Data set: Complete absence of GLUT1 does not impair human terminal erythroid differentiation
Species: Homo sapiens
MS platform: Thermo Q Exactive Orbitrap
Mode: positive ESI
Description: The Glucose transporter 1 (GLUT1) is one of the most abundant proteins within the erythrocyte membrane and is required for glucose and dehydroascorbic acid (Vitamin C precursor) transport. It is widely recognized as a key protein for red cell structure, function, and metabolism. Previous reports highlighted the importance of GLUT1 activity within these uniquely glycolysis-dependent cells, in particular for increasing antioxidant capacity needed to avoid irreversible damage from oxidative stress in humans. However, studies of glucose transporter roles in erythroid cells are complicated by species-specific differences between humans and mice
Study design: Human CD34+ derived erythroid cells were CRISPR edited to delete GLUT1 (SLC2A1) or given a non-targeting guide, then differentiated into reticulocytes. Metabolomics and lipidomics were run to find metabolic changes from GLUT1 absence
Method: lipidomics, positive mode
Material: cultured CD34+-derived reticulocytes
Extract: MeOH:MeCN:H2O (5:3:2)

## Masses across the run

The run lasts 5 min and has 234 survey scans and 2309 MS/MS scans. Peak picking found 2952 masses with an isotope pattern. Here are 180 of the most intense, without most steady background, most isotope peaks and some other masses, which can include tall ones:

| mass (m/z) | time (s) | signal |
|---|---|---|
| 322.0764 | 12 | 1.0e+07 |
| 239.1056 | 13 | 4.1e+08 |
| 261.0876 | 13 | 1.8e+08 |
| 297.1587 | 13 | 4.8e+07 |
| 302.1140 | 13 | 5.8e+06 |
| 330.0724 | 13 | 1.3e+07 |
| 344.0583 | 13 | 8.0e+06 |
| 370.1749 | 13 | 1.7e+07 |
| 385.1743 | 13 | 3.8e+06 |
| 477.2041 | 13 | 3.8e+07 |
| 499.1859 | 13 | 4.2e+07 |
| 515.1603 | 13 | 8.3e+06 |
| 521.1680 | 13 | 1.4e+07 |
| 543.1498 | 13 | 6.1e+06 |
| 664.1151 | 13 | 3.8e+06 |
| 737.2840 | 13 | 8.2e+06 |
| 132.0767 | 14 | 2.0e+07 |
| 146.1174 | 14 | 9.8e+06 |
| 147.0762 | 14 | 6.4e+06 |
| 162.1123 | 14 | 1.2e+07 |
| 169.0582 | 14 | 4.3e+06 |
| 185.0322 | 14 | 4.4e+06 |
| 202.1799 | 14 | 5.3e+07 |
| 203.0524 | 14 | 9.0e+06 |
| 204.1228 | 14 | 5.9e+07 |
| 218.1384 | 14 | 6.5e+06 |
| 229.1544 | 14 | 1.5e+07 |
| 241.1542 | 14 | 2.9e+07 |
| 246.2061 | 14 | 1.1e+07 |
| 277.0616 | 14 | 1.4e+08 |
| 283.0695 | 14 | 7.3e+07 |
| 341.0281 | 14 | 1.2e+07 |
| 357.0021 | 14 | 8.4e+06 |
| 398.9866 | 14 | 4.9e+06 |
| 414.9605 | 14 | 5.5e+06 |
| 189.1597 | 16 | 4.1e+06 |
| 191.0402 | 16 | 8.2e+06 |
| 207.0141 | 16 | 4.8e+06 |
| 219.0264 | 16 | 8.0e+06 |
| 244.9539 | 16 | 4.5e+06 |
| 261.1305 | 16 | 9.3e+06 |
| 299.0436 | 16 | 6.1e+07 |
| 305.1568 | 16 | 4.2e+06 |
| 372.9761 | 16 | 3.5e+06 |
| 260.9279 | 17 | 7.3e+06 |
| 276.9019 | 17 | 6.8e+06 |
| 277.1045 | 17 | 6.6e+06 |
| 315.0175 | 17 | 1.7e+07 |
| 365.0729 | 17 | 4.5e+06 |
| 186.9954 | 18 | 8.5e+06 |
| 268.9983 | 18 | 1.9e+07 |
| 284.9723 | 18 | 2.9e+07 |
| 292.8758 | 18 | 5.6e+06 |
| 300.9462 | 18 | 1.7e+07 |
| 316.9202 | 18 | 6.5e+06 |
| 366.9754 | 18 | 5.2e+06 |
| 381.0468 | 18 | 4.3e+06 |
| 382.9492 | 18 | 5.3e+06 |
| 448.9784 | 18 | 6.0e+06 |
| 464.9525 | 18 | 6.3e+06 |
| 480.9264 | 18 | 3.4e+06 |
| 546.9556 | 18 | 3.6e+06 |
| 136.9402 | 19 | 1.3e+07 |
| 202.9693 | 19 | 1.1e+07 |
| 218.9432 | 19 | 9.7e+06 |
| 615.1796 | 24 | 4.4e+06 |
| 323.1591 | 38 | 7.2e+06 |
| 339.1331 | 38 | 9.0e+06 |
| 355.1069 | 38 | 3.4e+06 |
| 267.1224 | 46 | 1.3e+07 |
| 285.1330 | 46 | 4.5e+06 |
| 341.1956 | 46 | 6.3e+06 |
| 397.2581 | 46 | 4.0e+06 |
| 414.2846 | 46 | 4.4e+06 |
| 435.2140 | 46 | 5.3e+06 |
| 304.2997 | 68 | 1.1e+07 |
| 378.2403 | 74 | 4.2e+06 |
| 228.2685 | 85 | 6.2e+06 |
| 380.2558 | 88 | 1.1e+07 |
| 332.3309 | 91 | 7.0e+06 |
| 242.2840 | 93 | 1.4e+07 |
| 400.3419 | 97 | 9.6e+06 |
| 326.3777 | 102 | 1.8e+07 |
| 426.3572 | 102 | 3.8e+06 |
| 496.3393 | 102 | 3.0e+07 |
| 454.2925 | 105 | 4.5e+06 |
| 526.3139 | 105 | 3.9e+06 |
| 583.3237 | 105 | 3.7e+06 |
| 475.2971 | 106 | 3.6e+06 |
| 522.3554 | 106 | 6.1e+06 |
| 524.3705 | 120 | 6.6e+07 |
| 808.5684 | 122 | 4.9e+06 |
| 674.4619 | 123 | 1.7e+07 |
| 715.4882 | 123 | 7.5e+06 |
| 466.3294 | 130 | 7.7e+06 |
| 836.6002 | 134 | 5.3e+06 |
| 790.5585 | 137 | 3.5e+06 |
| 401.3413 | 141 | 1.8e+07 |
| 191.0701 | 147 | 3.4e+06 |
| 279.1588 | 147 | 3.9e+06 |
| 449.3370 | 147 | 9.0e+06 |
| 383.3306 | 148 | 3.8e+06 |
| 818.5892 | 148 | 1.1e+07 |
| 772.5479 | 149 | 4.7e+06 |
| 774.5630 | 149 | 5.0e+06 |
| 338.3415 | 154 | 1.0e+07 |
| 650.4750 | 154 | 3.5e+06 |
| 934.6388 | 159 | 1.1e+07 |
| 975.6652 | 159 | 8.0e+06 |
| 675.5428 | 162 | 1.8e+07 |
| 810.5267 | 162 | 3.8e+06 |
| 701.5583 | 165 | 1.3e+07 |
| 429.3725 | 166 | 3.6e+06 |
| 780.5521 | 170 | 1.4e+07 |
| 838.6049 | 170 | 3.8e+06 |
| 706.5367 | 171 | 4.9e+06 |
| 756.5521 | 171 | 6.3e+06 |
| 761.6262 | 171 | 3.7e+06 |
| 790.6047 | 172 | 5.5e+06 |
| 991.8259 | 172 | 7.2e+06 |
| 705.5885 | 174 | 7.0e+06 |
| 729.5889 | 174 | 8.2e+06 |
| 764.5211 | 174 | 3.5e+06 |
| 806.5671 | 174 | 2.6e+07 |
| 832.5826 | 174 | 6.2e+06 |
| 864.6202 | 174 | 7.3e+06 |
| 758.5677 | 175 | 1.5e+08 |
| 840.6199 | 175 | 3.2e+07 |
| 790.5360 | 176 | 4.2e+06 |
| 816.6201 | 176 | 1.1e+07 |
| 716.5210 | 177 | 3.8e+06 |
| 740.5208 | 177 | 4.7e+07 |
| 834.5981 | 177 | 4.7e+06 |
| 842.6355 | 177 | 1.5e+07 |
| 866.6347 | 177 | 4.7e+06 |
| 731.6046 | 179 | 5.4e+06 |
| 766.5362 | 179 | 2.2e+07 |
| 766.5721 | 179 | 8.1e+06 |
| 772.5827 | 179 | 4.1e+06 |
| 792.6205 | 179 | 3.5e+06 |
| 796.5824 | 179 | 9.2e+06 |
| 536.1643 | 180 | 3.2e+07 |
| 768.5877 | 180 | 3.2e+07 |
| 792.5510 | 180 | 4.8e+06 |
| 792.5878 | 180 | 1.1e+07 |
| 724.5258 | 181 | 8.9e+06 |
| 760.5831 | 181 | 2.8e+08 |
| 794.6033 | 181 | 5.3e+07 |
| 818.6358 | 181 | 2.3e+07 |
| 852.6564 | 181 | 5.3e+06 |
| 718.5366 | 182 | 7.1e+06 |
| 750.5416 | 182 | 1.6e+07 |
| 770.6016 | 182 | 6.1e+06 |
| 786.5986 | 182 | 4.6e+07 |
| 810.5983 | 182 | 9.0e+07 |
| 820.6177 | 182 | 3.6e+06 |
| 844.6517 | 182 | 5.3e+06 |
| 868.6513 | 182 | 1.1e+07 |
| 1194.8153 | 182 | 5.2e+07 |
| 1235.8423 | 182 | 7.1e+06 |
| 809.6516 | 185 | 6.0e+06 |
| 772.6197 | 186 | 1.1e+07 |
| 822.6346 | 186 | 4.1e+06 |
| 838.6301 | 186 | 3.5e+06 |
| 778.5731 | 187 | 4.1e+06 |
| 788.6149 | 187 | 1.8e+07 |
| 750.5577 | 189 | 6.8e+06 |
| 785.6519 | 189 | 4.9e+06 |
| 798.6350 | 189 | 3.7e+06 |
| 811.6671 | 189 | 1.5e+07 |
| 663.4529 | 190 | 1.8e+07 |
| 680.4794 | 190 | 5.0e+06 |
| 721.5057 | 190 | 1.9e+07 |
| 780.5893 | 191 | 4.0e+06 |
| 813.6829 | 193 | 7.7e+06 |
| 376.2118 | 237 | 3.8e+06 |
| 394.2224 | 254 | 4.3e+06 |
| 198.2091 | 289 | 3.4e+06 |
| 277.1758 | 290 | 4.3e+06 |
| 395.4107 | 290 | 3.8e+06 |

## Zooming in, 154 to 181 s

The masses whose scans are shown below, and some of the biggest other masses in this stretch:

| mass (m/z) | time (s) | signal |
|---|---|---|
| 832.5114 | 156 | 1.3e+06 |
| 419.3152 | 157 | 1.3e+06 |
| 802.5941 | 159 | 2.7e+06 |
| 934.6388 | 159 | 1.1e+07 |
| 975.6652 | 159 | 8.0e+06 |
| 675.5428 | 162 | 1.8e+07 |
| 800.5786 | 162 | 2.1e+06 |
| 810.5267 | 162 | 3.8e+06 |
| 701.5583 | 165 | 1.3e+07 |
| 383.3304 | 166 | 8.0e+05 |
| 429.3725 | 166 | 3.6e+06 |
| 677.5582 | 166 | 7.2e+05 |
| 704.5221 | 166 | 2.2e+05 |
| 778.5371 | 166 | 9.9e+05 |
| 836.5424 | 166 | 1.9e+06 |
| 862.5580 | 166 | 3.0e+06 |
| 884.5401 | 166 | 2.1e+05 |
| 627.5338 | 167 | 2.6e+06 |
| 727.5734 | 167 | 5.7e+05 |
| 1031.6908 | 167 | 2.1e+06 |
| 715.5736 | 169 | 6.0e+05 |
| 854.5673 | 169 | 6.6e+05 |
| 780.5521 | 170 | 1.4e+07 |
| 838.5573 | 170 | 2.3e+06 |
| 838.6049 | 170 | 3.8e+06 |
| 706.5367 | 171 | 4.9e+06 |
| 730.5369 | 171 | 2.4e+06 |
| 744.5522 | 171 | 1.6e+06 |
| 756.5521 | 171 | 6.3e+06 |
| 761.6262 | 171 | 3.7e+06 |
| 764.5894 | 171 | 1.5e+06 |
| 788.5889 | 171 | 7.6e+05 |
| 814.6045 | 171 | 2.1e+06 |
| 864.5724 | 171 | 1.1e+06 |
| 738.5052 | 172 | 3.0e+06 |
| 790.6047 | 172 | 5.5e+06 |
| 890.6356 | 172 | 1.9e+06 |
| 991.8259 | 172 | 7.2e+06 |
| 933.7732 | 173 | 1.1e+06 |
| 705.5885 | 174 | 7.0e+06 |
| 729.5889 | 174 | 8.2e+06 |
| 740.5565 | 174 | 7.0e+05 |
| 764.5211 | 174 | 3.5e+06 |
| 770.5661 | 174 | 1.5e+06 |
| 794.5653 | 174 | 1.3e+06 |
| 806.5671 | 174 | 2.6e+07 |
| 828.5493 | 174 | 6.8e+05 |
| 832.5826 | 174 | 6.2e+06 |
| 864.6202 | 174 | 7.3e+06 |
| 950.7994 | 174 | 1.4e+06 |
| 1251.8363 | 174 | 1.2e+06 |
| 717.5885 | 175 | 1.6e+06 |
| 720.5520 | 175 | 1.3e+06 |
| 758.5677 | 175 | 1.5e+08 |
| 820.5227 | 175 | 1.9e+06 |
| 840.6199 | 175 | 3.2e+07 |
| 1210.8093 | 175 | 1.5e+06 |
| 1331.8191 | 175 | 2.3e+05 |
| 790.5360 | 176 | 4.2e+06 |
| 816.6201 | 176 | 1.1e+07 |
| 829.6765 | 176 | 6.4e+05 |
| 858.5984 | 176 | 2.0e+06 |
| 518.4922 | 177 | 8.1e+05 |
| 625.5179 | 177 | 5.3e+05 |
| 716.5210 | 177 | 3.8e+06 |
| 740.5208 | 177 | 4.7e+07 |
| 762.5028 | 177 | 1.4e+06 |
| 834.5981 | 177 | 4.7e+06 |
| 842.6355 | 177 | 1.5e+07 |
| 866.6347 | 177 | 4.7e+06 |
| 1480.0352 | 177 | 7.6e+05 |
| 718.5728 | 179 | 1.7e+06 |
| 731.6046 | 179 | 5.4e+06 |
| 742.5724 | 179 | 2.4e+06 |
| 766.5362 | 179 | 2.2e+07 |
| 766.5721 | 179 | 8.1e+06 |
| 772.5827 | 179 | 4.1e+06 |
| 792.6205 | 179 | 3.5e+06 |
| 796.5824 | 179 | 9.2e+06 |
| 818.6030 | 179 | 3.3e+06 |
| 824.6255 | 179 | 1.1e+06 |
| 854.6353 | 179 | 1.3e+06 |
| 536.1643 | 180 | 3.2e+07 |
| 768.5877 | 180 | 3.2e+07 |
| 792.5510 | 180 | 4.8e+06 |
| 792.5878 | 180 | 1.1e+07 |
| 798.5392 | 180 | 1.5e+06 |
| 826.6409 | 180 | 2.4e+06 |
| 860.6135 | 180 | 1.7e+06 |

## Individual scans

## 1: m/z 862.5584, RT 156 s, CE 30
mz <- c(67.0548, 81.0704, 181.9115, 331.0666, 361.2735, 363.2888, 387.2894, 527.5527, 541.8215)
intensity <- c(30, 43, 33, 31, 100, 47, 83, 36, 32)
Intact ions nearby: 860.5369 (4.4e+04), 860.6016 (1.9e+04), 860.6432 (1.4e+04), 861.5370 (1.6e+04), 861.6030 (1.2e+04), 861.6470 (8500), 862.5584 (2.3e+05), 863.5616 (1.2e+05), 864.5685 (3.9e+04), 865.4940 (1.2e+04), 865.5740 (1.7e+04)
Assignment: Ion formula C48H81NO10P+; adduct and structure open.

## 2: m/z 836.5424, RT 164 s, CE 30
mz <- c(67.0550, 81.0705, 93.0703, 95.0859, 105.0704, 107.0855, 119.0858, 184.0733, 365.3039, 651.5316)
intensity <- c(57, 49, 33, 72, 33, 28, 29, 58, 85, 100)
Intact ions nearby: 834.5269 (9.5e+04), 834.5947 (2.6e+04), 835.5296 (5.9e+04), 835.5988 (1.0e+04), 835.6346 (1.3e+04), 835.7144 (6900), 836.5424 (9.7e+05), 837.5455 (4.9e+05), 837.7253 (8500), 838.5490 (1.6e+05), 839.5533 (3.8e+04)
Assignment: Ion formula C46H79NO10P+; adduct and structure open. Class: Glycerophospholipids.
Peak assignments:
- m/z 67.0550 C5H7+
- m/z 81.0705 C6H9+
- m/z 93.0703 C7H9+
- m/z 95.0859 C7H11+
- m/z 105.0704 C8H9+
- m/z 107.0855 C8H11+
- m/z 119.0858 C9H11+
- m/z 184.0733 C5H15NO4P+

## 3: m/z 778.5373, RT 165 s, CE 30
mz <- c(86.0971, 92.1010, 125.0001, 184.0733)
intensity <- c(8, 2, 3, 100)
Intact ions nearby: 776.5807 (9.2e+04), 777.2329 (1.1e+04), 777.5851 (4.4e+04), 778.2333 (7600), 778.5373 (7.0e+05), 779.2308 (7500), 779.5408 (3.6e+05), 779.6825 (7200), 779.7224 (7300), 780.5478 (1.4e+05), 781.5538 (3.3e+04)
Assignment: Lipid: PC 36:6 (C44H76NO8P, [M+H]+).
Peak assignments:
- m/z 86.0971 C5H12N+
- m/z 184.0733 C5H15NO4P+

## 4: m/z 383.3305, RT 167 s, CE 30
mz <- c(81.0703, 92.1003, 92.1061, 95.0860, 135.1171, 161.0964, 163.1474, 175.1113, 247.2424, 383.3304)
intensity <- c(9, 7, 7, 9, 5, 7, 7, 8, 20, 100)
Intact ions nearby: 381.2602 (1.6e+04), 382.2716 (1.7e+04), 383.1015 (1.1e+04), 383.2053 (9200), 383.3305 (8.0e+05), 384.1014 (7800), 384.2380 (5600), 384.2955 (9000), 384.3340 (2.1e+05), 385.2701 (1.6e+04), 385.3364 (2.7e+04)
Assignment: Ion C27H43O+, likely [M+H]+ of C27H42O; structure open. Class: Steroids and steroid derivatives.
Peak assignments:
- m/z 81.0703 C6H9+
- m/z 95.0860 C7H11+
- m/z 135.1171 C10H15+
- m/z 161.0964 C11H13O+
- m/z 247.2424 C18H31+
- m/z 383.3304 precursor

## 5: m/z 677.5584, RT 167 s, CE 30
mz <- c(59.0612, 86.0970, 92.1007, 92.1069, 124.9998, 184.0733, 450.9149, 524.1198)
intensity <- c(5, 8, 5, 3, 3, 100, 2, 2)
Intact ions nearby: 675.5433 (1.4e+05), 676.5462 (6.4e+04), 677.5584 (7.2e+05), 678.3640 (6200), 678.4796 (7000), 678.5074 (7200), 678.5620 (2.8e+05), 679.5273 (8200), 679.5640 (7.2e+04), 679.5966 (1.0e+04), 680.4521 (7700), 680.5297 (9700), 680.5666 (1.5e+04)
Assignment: SM 32:0;O2, C37H77N2O6P, [M+H]+; sphingomyelin by its class-specific fragments. Sum composition; the individual chains are not resolved.
Peak assignments:
- m/z 59.0612 C2H7N2+
- m/z 86.0970 C5H12N+
- m/z 184.0733 C5H15NO4P+

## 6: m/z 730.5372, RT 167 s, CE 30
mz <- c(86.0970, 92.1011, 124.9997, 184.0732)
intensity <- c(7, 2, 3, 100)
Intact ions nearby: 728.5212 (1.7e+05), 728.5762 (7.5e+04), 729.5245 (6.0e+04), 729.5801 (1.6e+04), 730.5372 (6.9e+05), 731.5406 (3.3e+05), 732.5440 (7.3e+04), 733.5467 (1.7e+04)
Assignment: phosphatidylcholine; PC 32:2; C40H76NO8P; [M+H]+. Sum composition; the individual chains are not resolved.
Peak assignments:
- m/z 86.0970 C5H12N+
- m/z 184.0732 C5H15NO4P+

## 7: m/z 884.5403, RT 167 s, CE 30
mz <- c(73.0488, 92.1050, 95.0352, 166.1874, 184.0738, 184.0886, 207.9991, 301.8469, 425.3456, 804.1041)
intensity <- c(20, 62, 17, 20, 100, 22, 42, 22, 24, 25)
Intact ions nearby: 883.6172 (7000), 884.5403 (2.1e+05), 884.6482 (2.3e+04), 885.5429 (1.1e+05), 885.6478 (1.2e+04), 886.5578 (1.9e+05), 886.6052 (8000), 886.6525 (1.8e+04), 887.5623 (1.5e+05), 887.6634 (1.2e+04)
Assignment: Ion formula C48H80NNaO10P+; adduct and structure open. Class: Glycerophospholipids. Another ion of the same compound would help confirm this.
Peak assignments:
- m/z 207.9991 C3H8NNaO6P+

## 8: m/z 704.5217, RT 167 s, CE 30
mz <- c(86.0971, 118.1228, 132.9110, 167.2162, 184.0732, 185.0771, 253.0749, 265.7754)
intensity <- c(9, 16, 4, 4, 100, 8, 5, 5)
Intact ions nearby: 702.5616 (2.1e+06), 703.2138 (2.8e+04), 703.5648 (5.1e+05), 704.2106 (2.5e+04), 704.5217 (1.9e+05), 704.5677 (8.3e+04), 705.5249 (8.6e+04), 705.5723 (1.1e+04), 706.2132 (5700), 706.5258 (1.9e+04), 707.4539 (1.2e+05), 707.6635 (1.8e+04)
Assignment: Level 3: PC 30:1 | C38H74NO8P | [M+H]+. Sum composition; the individual chains are not resolved.
Peak assignments:
- m/z 86.0971 C5H12N+
- m/z 118.1228 C6H16NO+
- m/z 184.0732 C5H15NO4P+

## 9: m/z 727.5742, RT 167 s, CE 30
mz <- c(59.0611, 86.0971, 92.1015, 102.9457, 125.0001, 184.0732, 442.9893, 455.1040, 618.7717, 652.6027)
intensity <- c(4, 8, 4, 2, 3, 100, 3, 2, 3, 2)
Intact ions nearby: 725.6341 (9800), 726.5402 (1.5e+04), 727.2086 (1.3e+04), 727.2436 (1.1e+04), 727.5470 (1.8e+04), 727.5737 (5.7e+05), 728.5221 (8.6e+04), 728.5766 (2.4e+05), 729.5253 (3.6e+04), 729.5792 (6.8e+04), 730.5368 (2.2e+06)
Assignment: [M+H]+ of SM 36:3;O2, C41H79N2O6P (rule-based lipid annotation). Sum composition; the individual chains are not resolved.
Peak assignments:
- m/z 59.0611 C2H7N2+
- m/z 86.0971 C5H12N+
- m/z 184.0732 C5H15NO4P+

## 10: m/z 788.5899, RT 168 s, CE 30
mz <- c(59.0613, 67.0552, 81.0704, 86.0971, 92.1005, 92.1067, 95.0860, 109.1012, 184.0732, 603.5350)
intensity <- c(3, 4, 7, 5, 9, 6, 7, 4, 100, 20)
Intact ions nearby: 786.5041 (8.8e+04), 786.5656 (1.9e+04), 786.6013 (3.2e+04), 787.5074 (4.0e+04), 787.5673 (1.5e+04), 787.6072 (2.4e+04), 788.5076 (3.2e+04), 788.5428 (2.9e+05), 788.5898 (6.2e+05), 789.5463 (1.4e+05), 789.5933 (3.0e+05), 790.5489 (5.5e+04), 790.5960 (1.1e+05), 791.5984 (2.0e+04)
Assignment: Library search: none. Formula: undetermined. By mass alone: 95.0860 C7H11+, 86.0971 C5H12N+, 81.0704 C6H9+.

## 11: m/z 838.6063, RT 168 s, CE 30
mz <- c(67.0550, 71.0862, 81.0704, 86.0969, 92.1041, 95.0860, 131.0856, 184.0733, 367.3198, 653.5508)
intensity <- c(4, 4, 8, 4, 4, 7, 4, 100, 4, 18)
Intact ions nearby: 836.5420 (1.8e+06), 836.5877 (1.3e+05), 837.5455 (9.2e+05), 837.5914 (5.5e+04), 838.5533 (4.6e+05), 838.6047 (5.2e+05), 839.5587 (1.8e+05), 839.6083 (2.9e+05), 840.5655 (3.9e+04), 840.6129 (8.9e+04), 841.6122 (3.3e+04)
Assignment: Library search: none. Formula: undetermined. By mass alone: 95.0860 C7H11+, 81.0704 C6H9+.

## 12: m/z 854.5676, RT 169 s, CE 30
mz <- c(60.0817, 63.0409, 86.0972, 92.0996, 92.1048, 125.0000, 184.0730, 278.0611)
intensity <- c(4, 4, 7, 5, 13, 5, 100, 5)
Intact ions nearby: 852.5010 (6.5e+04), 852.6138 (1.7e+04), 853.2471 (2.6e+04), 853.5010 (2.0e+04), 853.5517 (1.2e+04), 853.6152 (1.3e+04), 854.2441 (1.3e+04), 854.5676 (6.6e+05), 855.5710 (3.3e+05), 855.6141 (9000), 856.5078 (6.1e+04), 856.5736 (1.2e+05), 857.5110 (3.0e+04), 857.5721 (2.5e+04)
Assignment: Fragments are those of a phosphatidylcholine. Mass fits PC 42:10, C50H80NO8P, as [M+H]+. Only the total of carbons and double bonds is known.
Peak assignments:
- m/z 86.0972 C5H12N+
- m/z 125.0000 C2H6O4P+
- m/z 184.0730 C5H15NO4P+

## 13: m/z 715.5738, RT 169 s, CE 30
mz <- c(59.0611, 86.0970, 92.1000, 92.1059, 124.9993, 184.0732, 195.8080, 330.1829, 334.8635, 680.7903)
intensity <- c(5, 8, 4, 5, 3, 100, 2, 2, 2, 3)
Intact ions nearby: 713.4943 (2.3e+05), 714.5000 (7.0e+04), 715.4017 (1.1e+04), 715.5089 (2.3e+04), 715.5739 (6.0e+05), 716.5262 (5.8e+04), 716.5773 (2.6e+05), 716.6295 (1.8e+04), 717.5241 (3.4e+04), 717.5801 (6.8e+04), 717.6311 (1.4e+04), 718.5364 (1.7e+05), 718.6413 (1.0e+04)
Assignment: SM 35:2;O2, C40H79N2O6P, [M+H]+; sphingomyelin by its class-specific fragments.
Peak assignments:
- m/z 59.0611 C2H7N2+
- m/z 86.0970 C5H12N+
- m/z 184.0732 C5H15NO4P+

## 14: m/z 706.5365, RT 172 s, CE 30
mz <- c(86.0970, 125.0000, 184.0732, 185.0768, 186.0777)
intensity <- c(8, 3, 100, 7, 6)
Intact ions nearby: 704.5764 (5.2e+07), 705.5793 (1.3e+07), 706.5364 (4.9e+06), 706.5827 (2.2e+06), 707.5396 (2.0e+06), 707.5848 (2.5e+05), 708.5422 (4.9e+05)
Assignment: PC 30:0, C38H76NO8P, [M+H]+; phosphatidylcholine by its class-specific fragments. Only the total of carbons and double bonds is known.
Peak assignments:
- m/z 86.0970 C5H12N+
- m/z 184.0732 C5H15NO4P+

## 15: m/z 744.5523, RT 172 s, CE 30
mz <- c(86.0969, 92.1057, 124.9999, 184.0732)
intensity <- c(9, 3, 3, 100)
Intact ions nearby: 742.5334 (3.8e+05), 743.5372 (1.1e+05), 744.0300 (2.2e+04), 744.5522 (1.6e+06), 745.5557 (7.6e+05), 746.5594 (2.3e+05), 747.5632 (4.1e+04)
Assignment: Ion formula C41H79NO8P+; adduct and structure open. Class: Glycerophospholipids.
Peak assignments:
- m/z 86.0969 C5H12N+
- m/z 184.0732 C5H15NO4P+

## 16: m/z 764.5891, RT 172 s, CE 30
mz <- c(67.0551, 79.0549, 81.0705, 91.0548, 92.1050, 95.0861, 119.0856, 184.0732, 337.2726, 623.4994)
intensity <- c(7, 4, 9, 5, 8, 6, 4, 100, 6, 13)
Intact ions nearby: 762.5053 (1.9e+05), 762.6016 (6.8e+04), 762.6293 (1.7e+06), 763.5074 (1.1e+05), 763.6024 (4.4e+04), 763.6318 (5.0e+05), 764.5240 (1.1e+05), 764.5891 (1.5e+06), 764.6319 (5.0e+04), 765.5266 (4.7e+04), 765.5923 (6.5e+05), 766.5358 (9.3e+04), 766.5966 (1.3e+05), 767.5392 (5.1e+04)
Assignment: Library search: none. Formula: undetermined. By mass alone: 95.0861 C7H11+, 81.0705 C6H9+.

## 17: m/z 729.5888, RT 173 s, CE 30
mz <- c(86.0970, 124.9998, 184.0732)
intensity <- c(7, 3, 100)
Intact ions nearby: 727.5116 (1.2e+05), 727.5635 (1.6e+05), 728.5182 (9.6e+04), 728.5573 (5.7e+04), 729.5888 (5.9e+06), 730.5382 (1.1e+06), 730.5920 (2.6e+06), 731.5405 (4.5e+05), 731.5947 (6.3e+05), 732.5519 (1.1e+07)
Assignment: SM 36:2;O2, C41H81N2O6P, [M+H]+; sphingomyelin by its class-specific fragments. Sum composition; the individual chains are not resolved.
Peak assignments:
- m/z 86.0970 C5H12N+
- m/z 184.0732 C5H15NO4P+

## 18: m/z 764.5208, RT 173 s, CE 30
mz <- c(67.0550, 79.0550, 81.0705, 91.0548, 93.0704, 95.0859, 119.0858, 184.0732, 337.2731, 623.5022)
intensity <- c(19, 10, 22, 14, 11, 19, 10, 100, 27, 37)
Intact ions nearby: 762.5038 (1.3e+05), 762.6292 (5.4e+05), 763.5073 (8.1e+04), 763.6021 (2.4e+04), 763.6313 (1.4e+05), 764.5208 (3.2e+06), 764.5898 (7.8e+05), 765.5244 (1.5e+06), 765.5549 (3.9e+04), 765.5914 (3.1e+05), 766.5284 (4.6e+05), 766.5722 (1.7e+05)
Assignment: Ion formula C43H75NO8P+; adduct and structure open. Class: Glycerophospholipids.
Peak assignments:
- m/z 67.0550 C5H7+
- m/z 79.0550 C6H7+
- m/z 81.0705 C6H9+
- m/z 91.0548 C7H7+
- m/z 93.0704 C7H9+
- m/z 95.0859 C7H11+
- m/z 119.0858 C9H11+
- m/z 184.0732 C5H15NO4P+

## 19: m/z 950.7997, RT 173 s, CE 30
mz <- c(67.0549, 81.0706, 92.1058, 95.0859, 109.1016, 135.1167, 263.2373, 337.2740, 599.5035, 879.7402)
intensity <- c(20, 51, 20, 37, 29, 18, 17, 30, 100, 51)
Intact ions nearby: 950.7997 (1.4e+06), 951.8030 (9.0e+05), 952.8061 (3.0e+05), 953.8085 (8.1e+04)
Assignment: Best ion formula, uncertain: C57H108NO9+.
Peak assignments:
- m/z 67.0549 C5H7+
- m/z 81.0706 C6H9+
- m/z 95.0859 C7H11+
- m/z 109.1016 C8H13+
- m/z 135.1167 C10H15+
- m/z 263.2373 C18H31O+
- m/z 337.2740 C21H37O3+

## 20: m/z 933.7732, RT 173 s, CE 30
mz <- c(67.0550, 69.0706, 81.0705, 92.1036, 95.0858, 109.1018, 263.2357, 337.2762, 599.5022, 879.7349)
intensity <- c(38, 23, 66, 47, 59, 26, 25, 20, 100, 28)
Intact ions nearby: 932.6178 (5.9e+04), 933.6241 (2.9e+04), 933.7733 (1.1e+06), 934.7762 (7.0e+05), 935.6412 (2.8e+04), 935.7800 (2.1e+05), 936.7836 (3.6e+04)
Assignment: Best ion formula, uncertain: C57H105O9+.

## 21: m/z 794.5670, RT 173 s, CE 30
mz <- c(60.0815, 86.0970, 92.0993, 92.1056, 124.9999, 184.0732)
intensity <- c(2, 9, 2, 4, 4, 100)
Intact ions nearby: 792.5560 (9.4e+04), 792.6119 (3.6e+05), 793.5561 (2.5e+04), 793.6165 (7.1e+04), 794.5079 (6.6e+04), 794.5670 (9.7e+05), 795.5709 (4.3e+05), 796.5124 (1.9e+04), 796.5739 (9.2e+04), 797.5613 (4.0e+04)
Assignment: Ion formula C45H81NO8P+; adduct and structure open.
Peak assignments:
- m/z 86.0970 C5H12N+
- m/z 184.0732 C5H15NO4P+

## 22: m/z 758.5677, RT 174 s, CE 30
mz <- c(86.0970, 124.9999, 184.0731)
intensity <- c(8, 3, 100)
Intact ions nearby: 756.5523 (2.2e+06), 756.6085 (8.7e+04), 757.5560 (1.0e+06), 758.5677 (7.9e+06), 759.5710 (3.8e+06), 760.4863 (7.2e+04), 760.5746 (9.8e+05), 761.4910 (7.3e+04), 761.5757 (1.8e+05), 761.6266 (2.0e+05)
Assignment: [M+H]+ of PC 34:2, C42H80NO8P.
Peak assignments:
- m/z 86.0970 C5H12N+
- m/z 184.0731 C5H15NO4P+

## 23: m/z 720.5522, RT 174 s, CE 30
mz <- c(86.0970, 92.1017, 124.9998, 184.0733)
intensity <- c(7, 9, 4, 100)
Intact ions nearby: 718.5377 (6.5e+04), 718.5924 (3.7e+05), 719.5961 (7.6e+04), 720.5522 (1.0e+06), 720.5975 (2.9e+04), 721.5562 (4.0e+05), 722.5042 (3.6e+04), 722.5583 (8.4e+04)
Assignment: Lipid: PC 31:0 (C39H78NO8P, [M+H]+). Sum composition; the individual chains are not resolved.
Peak assignments:
- m/z 86.0970 C5H12N+
- m/z 184.0733 C5H15NO4P+

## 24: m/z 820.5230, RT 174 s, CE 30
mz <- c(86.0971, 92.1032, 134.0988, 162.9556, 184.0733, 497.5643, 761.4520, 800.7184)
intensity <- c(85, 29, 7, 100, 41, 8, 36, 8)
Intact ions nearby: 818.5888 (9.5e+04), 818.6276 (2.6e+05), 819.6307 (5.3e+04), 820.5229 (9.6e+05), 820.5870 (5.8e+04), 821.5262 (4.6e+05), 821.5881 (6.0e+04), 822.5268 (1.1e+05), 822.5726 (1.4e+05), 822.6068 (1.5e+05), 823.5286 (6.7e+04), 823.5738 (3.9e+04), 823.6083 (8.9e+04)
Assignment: Ion formula C42H81KNNaO8P+; adduct and structure open. Another ion of the same compound would help confirm this.
Peak assignments:
- m/z 86.0971 C5H12N+
- m/z 761.4520 C39H72KNaO8P+ (C3H9N lost)

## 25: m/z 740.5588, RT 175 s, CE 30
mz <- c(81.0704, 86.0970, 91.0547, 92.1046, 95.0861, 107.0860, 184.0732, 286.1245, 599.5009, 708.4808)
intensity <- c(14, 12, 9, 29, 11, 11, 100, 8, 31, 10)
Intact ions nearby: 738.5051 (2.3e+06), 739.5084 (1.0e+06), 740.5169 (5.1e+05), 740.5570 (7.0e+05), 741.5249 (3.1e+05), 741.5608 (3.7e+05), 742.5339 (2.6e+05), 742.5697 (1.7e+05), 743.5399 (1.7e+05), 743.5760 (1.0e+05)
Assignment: [M+H]+ of PC O-34:4, C42H78NO7P (rule-based lipid annotation). Sum composition; the individual chains are not resolved.
Peak assignments:
- m/z 81.0704 C6H9+
- m/z 86.0970 C5H12N+
- m/z 91.0547 C7H7+
- m/z 95.0861 C7H11+
- m/z 107.0860 C8H11+
- m/z 184.0732 C5H15NO4P+

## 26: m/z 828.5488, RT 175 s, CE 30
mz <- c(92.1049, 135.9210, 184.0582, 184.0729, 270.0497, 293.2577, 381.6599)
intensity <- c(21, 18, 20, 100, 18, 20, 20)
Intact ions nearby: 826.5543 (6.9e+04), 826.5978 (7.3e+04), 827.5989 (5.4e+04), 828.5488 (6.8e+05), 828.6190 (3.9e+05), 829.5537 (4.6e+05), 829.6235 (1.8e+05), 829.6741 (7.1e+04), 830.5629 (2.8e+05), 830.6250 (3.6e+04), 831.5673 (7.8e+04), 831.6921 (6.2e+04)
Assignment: Ion formula C46H80NNaO8P+; adduct and structure open. Class: Glycerophospholipids. Another ion of the same compound would help confirm this.
Peak assignments:
- m/z 184.0582 C6H11NNaO4+

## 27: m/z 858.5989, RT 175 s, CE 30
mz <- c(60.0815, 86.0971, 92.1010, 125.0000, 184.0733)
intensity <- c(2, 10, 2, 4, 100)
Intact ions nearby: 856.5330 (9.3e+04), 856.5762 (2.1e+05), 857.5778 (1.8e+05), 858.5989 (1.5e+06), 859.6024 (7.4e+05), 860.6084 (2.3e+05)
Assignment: Lipid: PC 42:8 (C50H84NO8P, [M+H]+). Sum composition; the individual chains are not resolved.
Peak assignments:
- m/z 86.0971 C5H12N+
- m/z 184.0733 C5H15NO4P+

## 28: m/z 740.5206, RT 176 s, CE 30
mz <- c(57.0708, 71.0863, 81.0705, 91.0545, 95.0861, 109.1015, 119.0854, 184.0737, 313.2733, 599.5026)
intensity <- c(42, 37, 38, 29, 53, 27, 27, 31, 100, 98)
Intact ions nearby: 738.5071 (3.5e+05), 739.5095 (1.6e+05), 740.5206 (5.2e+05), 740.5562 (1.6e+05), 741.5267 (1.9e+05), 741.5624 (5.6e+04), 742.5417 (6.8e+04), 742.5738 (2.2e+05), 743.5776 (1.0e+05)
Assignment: Ion formula C41H75NO8P+; adduct and structure open. Class: Glycerophospholipids.
Peak assignments:
- m/z 57.0708 C4H9+
- m/z 71.0863 C5H11+
- m/z 81.0705 C6H9+
- m/z 91.0545 C7H7+
- m/z 95.0861 C7H11+
- m/z 109.1015 C8H13+
- m/z 119.0854 C9H11+
- m/z 184.0737 C5H15NO4P+

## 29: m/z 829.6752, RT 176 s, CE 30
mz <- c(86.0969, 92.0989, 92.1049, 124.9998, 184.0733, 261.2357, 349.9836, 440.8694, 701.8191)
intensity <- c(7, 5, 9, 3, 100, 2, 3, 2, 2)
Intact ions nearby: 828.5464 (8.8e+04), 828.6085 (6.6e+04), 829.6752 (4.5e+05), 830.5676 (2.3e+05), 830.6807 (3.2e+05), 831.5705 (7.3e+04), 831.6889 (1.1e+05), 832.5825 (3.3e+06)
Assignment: Best ion formula, uncertain: C47H94N2O7P+.
Peak assignments:
- m/z 86.0969 C5H12N+
- m/z 184.0733 C5H15NO4P+

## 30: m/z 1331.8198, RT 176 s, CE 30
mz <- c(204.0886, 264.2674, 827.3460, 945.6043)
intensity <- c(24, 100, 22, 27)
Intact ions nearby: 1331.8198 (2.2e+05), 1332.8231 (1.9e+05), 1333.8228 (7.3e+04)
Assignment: Best ion formula, uncertain: C68H119N2O23+.

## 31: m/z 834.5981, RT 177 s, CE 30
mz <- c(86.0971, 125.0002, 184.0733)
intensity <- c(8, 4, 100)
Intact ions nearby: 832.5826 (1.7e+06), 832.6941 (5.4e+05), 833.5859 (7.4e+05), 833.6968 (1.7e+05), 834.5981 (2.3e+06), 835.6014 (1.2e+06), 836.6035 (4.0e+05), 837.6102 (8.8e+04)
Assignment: phosphatidylcholine; PC 40:6; C48H84NO8P; [M+H]+. Sum composition; the individual chains are not resolved.
Peak assignments:
- m/z 86.0971 C5H12N+
- m/z 125.0002 C2H6O4P+
- m/z 184.0733 C5H15NO4P+

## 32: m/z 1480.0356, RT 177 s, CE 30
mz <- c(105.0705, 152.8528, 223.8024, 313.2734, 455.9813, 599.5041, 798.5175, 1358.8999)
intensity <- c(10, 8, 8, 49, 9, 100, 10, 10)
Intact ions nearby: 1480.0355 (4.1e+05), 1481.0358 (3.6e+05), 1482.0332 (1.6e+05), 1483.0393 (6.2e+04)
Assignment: Appears at about the same time as scan 28, and the two masses fit one molecule, C41H74NO8P, as [M+H]+ there and [2M+H]+ here. So this ion is probably C82H149N2O16P2+.

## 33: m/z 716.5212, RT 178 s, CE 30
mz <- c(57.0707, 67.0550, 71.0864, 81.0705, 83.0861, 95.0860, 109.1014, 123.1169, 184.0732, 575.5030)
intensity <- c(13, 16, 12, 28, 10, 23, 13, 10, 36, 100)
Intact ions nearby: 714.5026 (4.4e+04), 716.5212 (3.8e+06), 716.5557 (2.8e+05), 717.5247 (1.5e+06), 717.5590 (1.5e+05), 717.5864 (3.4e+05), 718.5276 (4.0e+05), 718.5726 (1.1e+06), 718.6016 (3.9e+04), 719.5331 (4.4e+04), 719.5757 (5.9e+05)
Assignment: Ion formula C39H75NO8P+; adduct and structure open.
Peak assignments:
- m/z 57.0707 C4H9+
- m/z 67.0550 C5H7+
- m/z 71.0864 C5H11+
- m/z 81.0705 C6H9+
- m/z 83.0861 C6H11+
- m/z 95.0860 C7H11+
- m/z 109.1014 C8H13+
- m/z 123.1169 C9H15+
- m/z 184.0732 C5H15NO4P+

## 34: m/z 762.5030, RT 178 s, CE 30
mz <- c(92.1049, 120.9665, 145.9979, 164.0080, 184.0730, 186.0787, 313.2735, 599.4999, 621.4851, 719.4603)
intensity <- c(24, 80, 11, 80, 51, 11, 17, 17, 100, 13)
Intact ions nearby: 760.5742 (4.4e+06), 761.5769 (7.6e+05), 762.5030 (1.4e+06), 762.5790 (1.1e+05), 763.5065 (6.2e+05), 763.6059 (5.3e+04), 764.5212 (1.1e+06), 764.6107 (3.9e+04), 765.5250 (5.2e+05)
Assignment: Appears at about the same time as scan 28, and the two masses fit one molecule, C41H74NO8P, as [M+H]+ there and [M+Na]+ here. So this ion is probably C41H74NNaO8P+.

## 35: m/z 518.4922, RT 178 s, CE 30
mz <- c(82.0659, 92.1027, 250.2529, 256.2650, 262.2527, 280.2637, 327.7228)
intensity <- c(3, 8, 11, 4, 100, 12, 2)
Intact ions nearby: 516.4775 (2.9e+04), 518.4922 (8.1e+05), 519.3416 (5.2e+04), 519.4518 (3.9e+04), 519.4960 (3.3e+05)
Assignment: Ion formula C34H64NO2+; adduct and structure open.

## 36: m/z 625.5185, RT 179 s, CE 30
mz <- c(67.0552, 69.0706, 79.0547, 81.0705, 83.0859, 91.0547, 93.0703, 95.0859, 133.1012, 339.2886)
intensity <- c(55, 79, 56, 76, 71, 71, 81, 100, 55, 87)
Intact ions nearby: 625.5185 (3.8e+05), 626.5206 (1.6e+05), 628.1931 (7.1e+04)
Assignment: Ion C41H69O4+, likely [M+H-H2O]+ of C41H70O5; structure open. Class: Glycerolipids.
Peak assignments:
- m/z 67.0552 C5H7+
- m/z 69.0706 C5H9+
- m/z 79.0547 C6H7+
- m/z 81.0705 C6H9+
- m/z 83.0859 C6H11+
- m/z 91.0547 C7H7+
- m/z 93.0703 C7H9+
- m/z 95.0859 C7H11+
- m/z 133.1012 C10H13+

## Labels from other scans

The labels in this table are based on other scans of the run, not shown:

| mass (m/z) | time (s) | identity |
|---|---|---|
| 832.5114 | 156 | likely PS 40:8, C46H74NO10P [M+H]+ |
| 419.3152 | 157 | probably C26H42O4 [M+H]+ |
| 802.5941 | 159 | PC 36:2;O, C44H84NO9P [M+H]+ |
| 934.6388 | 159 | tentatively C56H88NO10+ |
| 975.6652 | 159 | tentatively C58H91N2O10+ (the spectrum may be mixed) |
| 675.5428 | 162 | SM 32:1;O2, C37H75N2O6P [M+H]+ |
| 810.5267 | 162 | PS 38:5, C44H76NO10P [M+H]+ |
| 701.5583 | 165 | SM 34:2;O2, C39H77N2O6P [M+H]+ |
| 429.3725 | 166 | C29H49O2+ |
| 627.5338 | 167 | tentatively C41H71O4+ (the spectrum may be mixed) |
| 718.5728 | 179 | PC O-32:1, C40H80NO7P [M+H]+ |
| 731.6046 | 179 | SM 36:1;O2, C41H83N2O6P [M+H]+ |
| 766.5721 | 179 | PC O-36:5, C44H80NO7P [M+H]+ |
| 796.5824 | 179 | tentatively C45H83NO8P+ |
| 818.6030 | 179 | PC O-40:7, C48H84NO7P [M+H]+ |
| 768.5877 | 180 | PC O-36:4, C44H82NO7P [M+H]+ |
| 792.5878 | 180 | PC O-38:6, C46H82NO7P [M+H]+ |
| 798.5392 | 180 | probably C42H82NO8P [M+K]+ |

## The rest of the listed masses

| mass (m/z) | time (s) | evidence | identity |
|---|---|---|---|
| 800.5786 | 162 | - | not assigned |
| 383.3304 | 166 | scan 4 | probably C27H42O [M+H]+ |
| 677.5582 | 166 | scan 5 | SM 32:0;O2, C37H77N2O6P [M+H]+ |
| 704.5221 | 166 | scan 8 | PC 30:1, C38H74NO8P [M+H]+ |
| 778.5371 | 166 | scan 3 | PC 36:6, C44H76NO8P [M+H]+ |
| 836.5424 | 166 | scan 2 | C46H79NO10P+ |
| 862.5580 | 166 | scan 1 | probably C48H81NO10P+ |
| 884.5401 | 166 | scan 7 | probably C48H80NNaO10P+ |
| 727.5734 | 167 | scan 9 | SM 36:3;O2, C41H79N2O6P [M+H]+ |
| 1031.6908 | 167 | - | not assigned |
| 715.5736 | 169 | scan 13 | SM 35:2;O2, C40H79N2O6P [M+H]+ |
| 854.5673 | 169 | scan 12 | PC 42:10, C50H80NO8P [M+H]+ |
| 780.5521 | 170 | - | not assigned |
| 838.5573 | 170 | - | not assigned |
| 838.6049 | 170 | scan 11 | not assigned |
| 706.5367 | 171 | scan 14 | PC 30:0, C38H76NO8P [M+H]+ |
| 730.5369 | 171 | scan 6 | PC 32:2, C40H76NO8P [M+H]+ |
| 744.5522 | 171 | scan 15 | C41H79NO8P+ |
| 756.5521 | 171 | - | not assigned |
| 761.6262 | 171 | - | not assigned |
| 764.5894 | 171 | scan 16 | not assigned |
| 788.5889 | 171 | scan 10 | not assigned |
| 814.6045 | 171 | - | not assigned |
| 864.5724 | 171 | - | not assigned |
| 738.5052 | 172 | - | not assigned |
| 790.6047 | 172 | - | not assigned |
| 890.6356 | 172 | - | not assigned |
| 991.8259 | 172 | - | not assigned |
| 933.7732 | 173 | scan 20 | tentatively C57H105O9+ |
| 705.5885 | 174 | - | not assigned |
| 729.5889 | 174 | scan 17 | SM 36:2;O2, C41H81N2O6P [M+H]+ |
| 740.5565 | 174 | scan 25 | PC O-34:4, C42H78NO7P [M+H]+ |
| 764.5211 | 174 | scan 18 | C43H75NO8P+ |
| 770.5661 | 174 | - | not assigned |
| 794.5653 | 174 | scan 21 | C45H81NO8P+ |
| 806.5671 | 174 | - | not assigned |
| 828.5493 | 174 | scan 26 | probably C46H80NNaO8P+ |
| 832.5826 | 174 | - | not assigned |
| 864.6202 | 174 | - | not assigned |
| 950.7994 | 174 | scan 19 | tentatively C57H108NO9+ |
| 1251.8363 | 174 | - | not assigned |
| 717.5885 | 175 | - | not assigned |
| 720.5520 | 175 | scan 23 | PC 31:0, C39H78NO8P [M+H]+ |
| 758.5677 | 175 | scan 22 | PC 34:2, C42H80NO8P [M+H]+ |
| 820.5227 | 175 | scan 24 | probably C42H81KNNaO8P+ |
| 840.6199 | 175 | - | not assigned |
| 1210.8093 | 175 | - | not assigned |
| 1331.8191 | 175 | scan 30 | tentatively C68H119N2O23+ |
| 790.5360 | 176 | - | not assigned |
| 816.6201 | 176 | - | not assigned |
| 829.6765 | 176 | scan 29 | tentatively C47H94N2O7P+ |
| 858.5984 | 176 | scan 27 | PC 42:8, C50H84NO8P [M+H]+ |
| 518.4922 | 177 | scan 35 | probably C34H64NO2+ |
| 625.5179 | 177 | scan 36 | probably C41H70O5 [M+H-H2O]+ |
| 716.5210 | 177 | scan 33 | C39H75NO8P+ |
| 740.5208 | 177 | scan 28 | C41H75NO8P+, which with 762.5028 and 1480.0352 fits [M+H]+ of C41H74NO8P |
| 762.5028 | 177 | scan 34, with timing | probably [M+Na]+ of the molecule that gives 740.5208 (C41H74NO8P) |
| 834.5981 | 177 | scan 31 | PC 40:6, C48H84NO8P [M+H]+ |
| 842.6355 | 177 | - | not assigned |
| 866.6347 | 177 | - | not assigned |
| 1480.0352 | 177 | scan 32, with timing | probably [2M+H]+ of the molecule that gives 740.5208 (C41H74NO8P) |
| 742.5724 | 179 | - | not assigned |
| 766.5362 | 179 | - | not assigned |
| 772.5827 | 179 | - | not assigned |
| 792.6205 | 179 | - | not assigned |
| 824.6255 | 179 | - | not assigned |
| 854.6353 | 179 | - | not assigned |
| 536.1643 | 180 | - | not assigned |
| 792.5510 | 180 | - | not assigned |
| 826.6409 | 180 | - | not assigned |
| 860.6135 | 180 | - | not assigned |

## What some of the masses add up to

- At 177 s, 3 masses probably come from one molecule, C41H74NO8P: 740.5208 [M+H]+, 762.5028 [M+Na]+ and 1480.0352 [2M+H]+.